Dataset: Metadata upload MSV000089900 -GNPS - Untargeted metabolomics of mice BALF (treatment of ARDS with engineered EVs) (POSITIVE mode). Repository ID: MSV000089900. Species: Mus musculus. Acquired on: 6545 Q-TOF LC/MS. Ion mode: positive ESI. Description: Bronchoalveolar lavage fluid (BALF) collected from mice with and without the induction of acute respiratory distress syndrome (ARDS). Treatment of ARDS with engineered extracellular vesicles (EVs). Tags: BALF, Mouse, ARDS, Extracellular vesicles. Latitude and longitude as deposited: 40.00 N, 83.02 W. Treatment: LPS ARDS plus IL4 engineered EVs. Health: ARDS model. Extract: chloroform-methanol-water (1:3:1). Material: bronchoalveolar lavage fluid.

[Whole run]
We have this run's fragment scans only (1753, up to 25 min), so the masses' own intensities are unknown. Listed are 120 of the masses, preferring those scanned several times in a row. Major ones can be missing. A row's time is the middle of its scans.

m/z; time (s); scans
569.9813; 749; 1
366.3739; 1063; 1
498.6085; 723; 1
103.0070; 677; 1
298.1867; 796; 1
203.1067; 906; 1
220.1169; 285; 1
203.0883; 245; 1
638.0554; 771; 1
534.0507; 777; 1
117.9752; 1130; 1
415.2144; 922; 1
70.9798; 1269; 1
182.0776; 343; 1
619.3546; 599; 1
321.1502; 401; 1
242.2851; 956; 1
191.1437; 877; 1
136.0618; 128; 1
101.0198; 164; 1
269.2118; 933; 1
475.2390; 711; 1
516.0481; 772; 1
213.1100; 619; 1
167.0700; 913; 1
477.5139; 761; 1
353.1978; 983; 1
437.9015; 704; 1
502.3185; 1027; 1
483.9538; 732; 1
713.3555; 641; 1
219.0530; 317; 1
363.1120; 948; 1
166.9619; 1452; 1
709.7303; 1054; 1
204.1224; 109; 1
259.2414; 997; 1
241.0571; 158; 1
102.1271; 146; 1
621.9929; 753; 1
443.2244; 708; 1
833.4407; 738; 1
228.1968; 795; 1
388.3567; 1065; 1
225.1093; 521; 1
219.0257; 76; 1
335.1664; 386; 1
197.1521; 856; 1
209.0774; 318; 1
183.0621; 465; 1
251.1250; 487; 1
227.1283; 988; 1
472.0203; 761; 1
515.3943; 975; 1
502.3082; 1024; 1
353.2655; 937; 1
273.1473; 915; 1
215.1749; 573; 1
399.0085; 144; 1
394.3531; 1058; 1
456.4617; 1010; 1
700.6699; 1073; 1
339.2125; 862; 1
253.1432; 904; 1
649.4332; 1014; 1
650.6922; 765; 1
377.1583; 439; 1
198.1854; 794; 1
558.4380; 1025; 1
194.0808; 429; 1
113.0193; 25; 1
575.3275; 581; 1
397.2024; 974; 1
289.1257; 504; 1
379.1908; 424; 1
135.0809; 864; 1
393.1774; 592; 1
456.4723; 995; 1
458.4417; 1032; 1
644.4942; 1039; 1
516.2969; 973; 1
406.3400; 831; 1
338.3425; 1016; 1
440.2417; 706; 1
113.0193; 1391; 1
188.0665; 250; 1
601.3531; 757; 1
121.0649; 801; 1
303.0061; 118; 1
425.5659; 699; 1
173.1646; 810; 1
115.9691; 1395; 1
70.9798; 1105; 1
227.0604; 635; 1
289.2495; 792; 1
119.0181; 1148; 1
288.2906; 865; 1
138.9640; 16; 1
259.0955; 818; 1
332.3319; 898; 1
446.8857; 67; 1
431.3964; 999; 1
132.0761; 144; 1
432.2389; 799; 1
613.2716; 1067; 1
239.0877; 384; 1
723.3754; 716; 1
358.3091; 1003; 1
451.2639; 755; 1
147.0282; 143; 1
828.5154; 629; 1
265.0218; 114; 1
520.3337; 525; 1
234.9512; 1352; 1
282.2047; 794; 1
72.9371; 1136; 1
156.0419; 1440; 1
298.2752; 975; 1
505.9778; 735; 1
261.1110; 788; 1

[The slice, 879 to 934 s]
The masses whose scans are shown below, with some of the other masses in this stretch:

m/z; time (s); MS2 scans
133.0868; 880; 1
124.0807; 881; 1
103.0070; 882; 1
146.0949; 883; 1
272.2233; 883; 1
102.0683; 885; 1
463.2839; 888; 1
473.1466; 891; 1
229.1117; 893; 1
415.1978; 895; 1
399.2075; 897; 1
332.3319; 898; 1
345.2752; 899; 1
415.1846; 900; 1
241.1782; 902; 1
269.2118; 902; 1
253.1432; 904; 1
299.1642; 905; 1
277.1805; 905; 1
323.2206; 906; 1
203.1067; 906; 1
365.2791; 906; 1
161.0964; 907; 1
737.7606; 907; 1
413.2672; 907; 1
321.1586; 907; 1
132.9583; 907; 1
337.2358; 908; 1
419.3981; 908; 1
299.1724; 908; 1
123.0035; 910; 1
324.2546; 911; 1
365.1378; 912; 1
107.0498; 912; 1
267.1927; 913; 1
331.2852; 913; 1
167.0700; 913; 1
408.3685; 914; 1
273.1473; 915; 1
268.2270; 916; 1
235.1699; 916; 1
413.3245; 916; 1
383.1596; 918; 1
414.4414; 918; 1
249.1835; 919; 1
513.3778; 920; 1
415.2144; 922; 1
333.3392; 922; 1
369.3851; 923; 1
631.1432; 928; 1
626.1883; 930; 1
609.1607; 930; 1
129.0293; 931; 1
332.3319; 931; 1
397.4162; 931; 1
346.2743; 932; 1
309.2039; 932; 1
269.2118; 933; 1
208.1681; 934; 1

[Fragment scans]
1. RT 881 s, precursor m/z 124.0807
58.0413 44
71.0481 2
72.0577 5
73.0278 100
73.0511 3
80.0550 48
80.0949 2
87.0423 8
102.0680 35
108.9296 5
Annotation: Unknown.

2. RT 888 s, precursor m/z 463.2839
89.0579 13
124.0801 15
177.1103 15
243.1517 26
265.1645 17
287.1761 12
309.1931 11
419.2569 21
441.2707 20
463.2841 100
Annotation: Tentative composition C28H40NaO4+. This ion alone may not settle the call.

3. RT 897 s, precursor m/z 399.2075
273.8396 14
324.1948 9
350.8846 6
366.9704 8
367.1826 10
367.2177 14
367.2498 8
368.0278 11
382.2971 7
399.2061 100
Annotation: Losses from the precursor: CH4O to 367.1826.

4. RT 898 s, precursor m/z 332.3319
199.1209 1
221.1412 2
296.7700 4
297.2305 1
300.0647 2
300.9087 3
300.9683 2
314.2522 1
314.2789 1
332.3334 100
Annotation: Tentative composition C23H42N+. This scan alone may not settle the call.

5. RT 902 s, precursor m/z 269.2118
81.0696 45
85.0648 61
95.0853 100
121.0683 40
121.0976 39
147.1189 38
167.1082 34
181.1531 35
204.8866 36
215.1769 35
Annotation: Tentative composition C16H29O3+.
Peak assignments:
  m/z 81.0696 C6H9+
  m/z 85.0648 C5H9O+
  m/z 95.0853 C7H11+
  m/z 215.1769 C16H23+ loss of 3 H2O

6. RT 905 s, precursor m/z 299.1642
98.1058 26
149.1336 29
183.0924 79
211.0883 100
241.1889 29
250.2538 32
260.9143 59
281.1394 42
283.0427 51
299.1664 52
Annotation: Tentative composition C17H24NaO3+. This ion alone may not settle the call. Much of the strong signal is not assigned to this ion.

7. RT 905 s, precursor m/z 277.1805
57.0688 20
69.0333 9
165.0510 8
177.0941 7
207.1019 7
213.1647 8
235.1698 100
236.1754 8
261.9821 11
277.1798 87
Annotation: Tentative composition C17H25O3+.
Peak assignments:
  m/z 57.0688 C4H9+
  m/z 69.0333 C4H5O+
  m/z 207.1019 C12H15O3+ loss of C5H10
  m/z 213.1647 C16H21+ loss of CH2O2 + H2O
  m/z 235.1698 C15H23O2+ loss of C2H2O
  m/z 277.1798 C17H25O3+ precursor

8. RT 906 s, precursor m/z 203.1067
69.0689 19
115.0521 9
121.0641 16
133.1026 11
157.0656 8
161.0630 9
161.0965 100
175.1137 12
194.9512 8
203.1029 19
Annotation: Ion C13H15O2+, likely [M+H]+ of C13H14O2; structure open.
Peak assignments:
  m/z 69.0689 C5H9+
  m/z 115.0521 C9H7+ loss of C4H8O2
  m/z 121.0641 C8H9O+ loss of C5H6O
  m/z 133.1026 C10H13+ loss of C3H2O2
  m/z 157.0656 C11H9O+ loss of C2H6O
  m/z 161.0965 C11H13O+ loss of C2H2O
Possible structures for C13H14O2 [M+H]+ (probability):
  octadecanoyl-[ACP], C=C(C)C1Cc2cc(C(C)=O)ccc2O1 0.36
  4,4-dimethyl-7,8-dimethylidene-3H-chromen-2-one, C=c1ccc2c(c1=C)OC(=O)CC2(C)C 0.03
  other 0.61

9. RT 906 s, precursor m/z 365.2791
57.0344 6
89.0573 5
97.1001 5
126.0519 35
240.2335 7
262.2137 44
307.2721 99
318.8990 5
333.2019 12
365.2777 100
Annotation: [M+Na]+ of C19H38N2O3; probably Lauramidopropyl betaine, CCCCCCCCCCCC(=O)NCCC[N+](C)(C)CC(=O)[O-] or a near isomer. Likely class: Carboxylic acids and derivatives.
Peak assignments:
  m/z 57.0344 C3H5O+
  m/z 97.1001 C7H13+
  m/z 126.0519 C4H9NNaO2+
  m/z 240.2335 C15H30NO+
  m/z 365.2777 C19H38N2NaO3+ precursor

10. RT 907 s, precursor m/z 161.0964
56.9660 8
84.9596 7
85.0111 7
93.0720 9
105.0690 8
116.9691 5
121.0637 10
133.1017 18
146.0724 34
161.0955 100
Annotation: Tentative composition C11H13O+.
Peak assignments:
  m/z 105.0690 C8H9+ loss of C3H4O
  m/z 121.0637 C8H9O+ loss of C3H4
  m/z 133.1017 C10H13+ loss of CO
  m/z 161.0955 C11H13O+ precursor
Possible structures for C11H12O [M+H]+ (probability):
  2,6-dimethyl-2H-chromene, Cc1ccc2c(c1)C=CC(C)O2 0.08
  5,8-dimethyl-2H-chromene, Cc1ccc(C)c2c1C=CCO2 0.06
  3-methyl-2,7-dihydrocyclohepta[b]pyran, CC1=CC2=C(C=CCC=C2)OC1 0.06
  other 0.80

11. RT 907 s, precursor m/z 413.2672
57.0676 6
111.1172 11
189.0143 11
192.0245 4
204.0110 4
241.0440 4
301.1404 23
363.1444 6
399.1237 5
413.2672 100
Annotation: Ion C24H38NaO4+, likely [M+Na]+ of C24H38O4; structure open. Likely class: Benzene and substituted derivatives.
Peak assignments:
  m/z 111.1172 C8H15+
  m/z 189.0143 C8H6NaO4+
  m/z 301.1404 C16H22NaO4+
  m/z 413.2672 C24H38NaO4+ precursor
Possible structures for C24H38O4 [M+Na]+ (probability):
  Dioctyl Phthalate, CCCCCCCCOC(=O)c1ccccc1C(=O)OCCCCCCCC 0.29
  Diisooctyl phthalate, CC(C)CCCCCOC(=O)c1ccccc1C(=O)OCCCCCC(C)C 0.08
  other 0.63

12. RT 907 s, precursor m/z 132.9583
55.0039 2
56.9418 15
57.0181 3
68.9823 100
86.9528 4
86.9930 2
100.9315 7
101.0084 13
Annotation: Reads as inorganic or metal-containing ion.

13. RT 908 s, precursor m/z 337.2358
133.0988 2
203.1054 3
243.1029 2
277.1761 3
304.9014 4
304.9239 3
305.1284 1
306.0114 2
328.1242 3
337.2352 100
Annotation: The ion is C18H34NaO4+. This ion alone may not settle the call.

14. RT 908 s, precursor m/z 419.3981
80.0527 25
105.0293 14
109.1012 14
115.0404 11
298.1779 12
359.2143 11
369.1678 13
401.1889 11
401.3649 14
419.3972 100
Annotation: Tentative composition C25H52N2NaO+. This ion alone may not settle the call.

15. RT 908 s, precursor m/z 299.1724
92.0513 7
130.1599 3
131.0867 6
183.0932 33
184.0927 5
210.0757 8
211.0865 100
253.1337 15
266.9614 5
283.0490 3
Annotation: Formula candidates: C18H23N2O2+, score 0.26.

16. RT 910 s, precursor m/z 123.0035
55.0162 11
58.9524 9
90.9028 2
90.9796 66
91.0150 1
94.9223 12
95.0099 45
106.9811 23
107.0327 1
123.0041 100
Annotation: Reads as inorganic or metal-containing ion.

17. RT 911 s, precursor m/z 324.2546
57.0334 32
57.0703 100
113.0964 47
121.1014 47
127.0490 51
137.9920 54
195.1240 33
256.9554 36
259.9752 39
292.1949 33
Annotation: No annotation.

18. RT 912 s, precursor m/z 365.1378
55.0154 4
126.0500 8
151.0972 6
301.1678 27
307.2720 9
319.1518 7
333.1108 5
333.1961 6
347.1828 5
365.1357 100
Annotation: Losses from the precursor: CH4O to 333.1108.

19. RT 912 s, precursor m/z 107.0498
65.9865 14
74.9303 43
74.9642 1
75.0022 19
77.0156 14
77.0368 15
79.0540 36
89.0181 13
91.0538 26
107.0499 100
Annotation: The ion is C7H7O+.

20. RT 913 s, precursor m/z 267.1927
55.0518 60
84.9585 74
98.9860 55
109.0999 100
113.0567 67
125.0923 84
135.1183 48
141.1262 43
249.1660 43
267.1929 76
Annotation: Tentative composition C16H27O3+. This spectrum alone may not be enough to confirm it. Much of the strong signal is not assigned to this ion.

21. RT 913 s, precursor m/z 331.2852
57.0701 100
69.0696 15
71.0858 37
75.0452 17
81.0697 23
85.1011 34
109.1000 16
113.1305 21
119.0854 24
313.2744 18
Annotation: Probably MG 16:0, C19H38O4, as [M+H]+.
Peak assignments:
  m/z 57.0701 C4H9+
  m/z 69.0696 C5H9+
  m/z 71.0858 C5H11+
  m/z 75.0452 C3H7O2+
  m/z 81.0697 C6H9+
  m/z 85.1011 C6H13+
  m/z 109.1000 C8H13+
  m/z 113.1305 C8H17+
  m/z 119.0854 C9H11+
  m/z 313.2744 C19H37O3+ loss of H2O

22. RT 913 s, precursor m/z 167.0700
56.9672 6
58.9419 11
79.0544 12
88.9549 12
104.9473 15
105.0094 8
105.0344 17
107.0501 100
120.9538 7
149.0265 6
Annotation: Ion C9H11O3+, likely [M+H]+ of C9H10O3; structure open.
Peak assignments:
  m/z 79.0544 C6H7+ loss of C3H4O3
  m/z 105.0344 C7H5O+ loss of C2H6O2
  m/z 107.0501 C7H7O+ loss of C2H4O2
Possible structures for C9H10O3 [M+H]+ (probability):
  3-(2-hydroxyphenyl)propanoate, O=C(O)CCc1ccccc1O 0.23
  3-(2-hydroxyphenyl)prop-1-ene-1,1-diol, OC(O)=CCc1ccccc1O 0.04
  other 0.73

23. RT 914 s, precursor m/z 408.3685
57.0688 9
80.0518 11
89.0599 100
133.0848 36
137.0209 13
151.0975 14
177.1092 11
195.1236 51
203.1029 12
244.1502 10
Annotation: [M+NH4]+ of C22H46O5; a weak lead is 2-[2-[2-(2-tetradecoxyethoxy)ethoxy]ethoxy]ethanol, CCCCCCCCCCCCCCOCCOCCOCCOCCO or something close to it. Likely class: Organooxygen compounds. This scan alone may not settle the call.
Peak assignments:
  m/z 57.0688 C4H9+
  m/z 151.0975 C6H15O4+
  m/z 195.1236 C8H19O5+

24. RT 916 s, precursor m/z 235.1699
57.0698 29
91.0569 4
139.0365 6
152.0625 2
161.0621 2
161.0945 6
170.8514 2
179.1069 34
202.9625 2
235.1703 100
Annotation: Ion C15H23O2+, likely [M+H]+ of C15H22O2; structure open. This scan alone may not settle the call.
Peak assignments:
  m/z 57.0698 C4H9+
  m/z 161.0945 C11H13O+ loss of C4H10O
  m/z 179.1069 C11H15O2+ loss of C4H8
  m/z 235.1703 C15H23O2+ precursor
Possible structures for C15H22O2 [M+H]+ (probability):
  Petasol, C=C(C)C1CC2(C)C(=CC1=O)CCC(O)C2C 0.32
  3,5-Ditert-butyl-4-hydroxybenzaldehyde, CC(C)(C)c1cc(C=O)cc(C(C)(C)C)c1O 0.06
  other 0.62

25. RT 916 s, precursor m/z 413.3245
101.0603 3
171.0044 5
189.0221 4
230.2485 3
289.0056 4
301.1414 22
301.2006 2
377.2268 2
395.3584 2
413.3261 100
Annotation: Elutes with scan 23, and together they fit one molecule, C22H46O5, as [M+NH4]+ there and [M+Na]+ here. That would make the ion C22H46NaO5+.

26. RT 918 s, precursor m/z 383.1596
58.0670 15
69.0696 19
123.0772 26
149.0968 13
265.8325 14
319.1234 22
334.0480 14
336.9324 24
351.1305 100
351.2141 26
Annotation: Losses from the precursor: CH4O to 351.1305.

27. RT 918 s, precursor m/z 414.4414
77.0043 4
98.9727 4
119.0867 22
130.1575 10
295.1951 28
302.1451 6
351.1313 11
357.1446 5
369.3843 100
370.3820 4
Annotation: Losses from the precursor: C2H7N to 369.3843.

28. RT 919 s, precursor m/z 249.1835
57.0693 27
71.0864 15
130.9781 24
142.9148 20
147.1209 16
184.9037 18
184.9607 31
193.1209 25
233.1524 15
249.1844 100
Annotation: The ion is C16H25O2+. This scan alone may not settle the call.

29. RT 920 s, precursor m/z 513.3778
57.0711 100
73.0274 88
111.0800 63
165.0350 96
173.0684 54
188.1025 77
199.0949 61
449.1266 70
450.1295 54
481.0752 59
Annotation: No annotation.

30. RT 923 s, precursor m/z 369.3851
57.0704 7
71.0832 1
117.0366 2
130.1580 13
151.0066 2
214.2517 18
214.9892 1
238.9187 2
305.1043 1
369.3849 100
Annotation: [M+H]+ of C23H48N2O; a weak lead is 1-octyl-3-tetradecylurea, CCCCCCCCCCCCCCNC(=O)NCCCCCCCC or something close to it. Likely class: Organic carbonic acids and derivatives.
Peak assignments:
  m/z 57.0704 C4H9+
  m/z 130.1580 C8H20N+
  m/z 214.2517 C14H32N+
  m/z 369.3849 C23H49N2O+ precursor
Possible structures for C23H48N2O [M+H]+ (probability):
  1-octyl-3-tetradecylurea, CCCCCCCCCCCCCCNC(=O)NCCCCCCCC 0.49
  other 0.51

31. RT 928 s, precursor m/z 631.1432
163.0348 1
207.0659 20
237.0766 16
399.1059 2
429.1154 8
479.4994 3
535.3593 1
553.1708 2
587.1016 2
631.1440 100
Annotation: Ion C31H28NaO13+, likely [M+Na]+ of C31H28O13; structure open. This ion alone may not settle the call.
Peak assignments:
  m/z 163.0348 C7H8NaO3+
  m/z 207.0659 C11H11O4+
  m/z 237.0766 C12H13O5+
  m/z 631.1440 C31H28NaO13+ precursor

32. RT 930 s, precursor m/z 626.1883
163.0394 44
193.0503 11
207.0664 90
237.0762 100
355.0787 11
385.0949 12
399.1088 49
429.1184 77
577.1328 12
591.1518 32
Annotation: Appears at about the same time as scan 31, and the two masses fit one molecule, C31H28O13, as [M+Na]+ there and [M+NH4]+ here. The ion is then C31H32NO13+.
Peak assignments:
  m/z 163.0394 C9H7O3+
  m/z 193.0503 C10H9O4+
  m/z 207.0664 C11H11O4+
  m/z 237.0762 C12H13O5+
  m/z 355.0787 C19H15O7+
  m/z 429.1184 C22H21O9+
  m/z 577.1328 C30H25O12+
  m/z 591.1518 C31H27O12+ loss of H2O + NH3
Possible structures for C31H28O13 [M+NH4]+ (probability):
  COC(=O)c1ccc(C(=O)OCCOC(=O)c2ccc(C(=O)OCCOC(=O)c3ccc(C(=O)OCCO)cc3)cc2)cc1 (in silico) 0.15
  other 0.85

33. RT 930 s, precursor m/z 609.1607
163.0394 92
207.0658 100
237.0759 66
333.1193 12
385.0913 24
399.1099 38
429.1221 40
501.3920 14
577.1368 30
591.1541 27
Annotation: Appears at about the same time as scan 31, and the two masses fit one molecule, C31H28O13, as [M+Na]+ there and [M+H]+ here. That would make the ion C31H29O13+.
Peak assignments:
  m/z 163.0394 C9H7O3+
  m/z 207.0658 C11H11O4+
  m/z 237.0759 C12H13O5+
  m/z 385.0913 C20H17O8+
  m/z 577.1368 C30H25O12+ loss of CH4O
  m/z 591.1541 C31H27O12+ loss of H2O

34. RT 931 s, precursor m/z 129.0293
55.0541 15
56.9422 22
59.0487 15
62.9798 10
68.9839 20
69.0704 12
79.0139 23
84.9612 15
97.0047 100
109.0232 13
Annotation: Tentative composition C4H5N2O3+. This scan alone may not settle the call.
Peak assignments:
  m/z 97.0047 C3HN2O2+ loss of CH4O

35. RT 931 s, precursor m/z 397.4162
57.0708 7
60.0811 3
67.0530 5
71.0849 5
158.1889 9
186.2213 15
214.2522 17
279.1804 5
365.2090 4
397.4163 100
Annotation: Tentative composition C25H53N2O+. This scan alone may not settle the call.
Peak assignments:
  m/z 57.0708 C4H9+
  m/z 60.0811 C3H10N+
  m/z 67.0530 C5H7+
  m/z 71.0849 C5H11+
  m/z 158.1889 C10H24N+
  m/z 186.2213 C12H28N+
  m/z 214.2522 C14H32N+
  m/z 397.4163 C25H53N2O+ precursor
Possible structures for C25H52N2O [M+H]+ (probability):
  1,3-didodecylurea, CCCCCCCCCCCCNC(=O)NCCCCCCCCCCCC 0.16
  tetracosylurea, CCCCCCCCCCCCCCCCCCCCCCCCNC(N)=O 0.07
  22-methyltricosylurea, CC(C)CCCCCCCCCCCCCCCCCCCCCNC(N)=O 0.06
  1-decyl-3-tetradecylurea, CCCCCCCCCCCCCCNC(=O)NCCCCCCCCCC 0.04
  other 0.67

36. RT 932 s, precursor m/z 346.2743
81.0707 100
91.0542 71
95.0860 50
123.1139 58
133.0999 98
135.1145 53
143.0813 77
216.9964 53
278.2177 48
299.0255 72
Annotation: Tentative composition C22H36NO2+. Much of the strong signal is not assigned to this ion.

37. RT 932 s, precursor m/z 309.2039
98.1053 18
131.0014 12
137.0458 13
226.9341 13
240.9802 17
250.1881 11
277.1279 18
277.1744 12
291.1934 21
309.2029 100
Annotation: Tentative composition C18H29O4+. This ion alone may not settle the call.

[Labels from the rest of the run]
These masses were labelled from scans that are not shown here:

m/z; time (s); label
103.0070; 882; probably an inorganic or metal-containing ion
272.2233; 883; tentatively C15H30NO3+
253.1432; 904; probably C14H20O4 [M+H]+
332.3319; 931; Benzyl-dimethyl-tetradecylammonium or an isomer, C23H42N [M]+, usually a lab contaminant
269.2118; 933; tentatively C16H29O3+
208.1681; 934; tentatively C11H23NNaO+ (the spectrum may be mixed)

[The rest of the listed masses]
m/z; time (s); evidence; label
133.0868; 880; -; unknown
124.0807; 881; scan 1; unknown
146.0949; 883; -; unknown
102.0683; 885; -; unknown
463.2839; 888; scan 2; tentatively C28H40NaO4+
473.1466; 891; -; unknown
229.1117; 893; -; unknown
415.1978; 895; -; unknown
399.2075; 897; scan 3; unknown
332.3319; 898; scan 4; tentatively C23H42N+
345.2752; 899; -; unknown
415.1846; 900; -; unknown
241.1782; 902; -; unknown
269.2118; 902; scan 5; tentatively C16H29O3+
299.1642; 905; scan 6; tentatively C17H24NaO3+ (the spectrum may be mixed)
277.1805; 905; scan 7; tentatively C17H25O3+
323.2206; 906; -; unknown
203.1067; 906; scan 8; probably C13H14O2 [M+H]+
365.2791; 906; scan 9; likely Lauramidopropyl betaine or an isomer, C19H38N2O3 [M+Na]+, usually a lab contaminant
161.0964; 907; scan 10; tentatively C11H13O+
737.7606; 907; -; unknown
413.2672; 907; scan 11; probably C24H38O4 [M+Na]+
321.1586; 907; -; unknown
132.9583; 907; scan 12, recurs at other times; probably an inorganic or metal-containing ion (perhaps background, or a peak's tail)
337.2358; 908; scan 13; probably C18H34NaO4+
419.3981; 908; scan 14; tentatively C25H52N2NaO+
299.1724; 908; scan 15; unknown
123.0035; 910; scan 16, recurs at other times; probably an inorganic or metal-containing ion (perhaps background, or a peak's tail)
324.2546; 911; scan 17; unknown
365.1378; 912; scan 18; unknown
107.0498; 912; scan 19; probably C7H7O+
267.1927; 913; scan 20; tentatively C16H27O3+ (the spectrum may be mixed)
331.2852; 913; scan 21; likely MG 16:0, C19H38O4 [M+H]+
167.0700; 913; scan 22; probably C9H10O3 [M+H]+
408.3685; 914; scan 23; tentatively 2-[2-[2-(2-tetradecoxyethoxy)ethoxy]ethoxy]ethanol or an isomer, C22H46O5 [M+NH4]+, usually a lab contaminant
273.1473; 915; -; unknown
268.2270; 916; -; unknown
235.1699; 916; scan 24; probably C15H22O2 [M+H]+
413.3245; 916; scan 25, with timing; probably [M+Na]+ of the molecule that gives 408.3685 (C22H46O5), usually a lab contaminant
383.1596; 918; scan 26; unknown
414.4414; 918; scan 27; unknown
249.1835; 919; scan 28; probably C16H25O2+
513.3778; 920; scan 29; unknown
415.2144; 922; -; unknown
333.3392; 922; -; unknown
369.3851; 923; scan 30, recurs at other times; tentatively 1-octyl-3-tetradecylurea or an isomer, C23H48N2O [M+H]+, usually a lab contaminant (perhaps background, or a peak's tail)
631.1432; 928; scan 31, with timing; probably [M+Na]+ of the molecule that gives 609.1607 (C31H28O13)
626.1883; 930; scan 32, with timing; probably [M+NH4]+ of the molecule that gives 609.1607 (C31H28O13)
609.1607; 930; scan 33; probably C31H28O13 [M+H]+
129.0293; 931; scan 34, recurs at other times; tentatively C4H5N2O3+ (perhaps background, or a peak's tail)
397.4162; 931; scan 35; tentatively C25H53N2O+
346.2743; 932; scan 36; tentatively C22H36NO2+ (the spectrum may be mixed)
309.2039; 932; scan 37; tentatively C18H29O4+

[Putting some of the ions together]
- At 914 s, 2 masses probably come from one molecule, tentatively 2-[2-[2-(2-tetradecoxyethoxy)ethoxy]ethoxy]ethanol or an isomer (C22H46O5), usually a lab contaminant: 408.3685 [M+NH4]+ and 413.3245 [M+Na]+.
- At 930 s, 3 masses probably come from one molecule, C31H28O13: 609.1607 [M+H]+, 631.1432 [M+Na]+ and 626.1883 [M+NH4]+.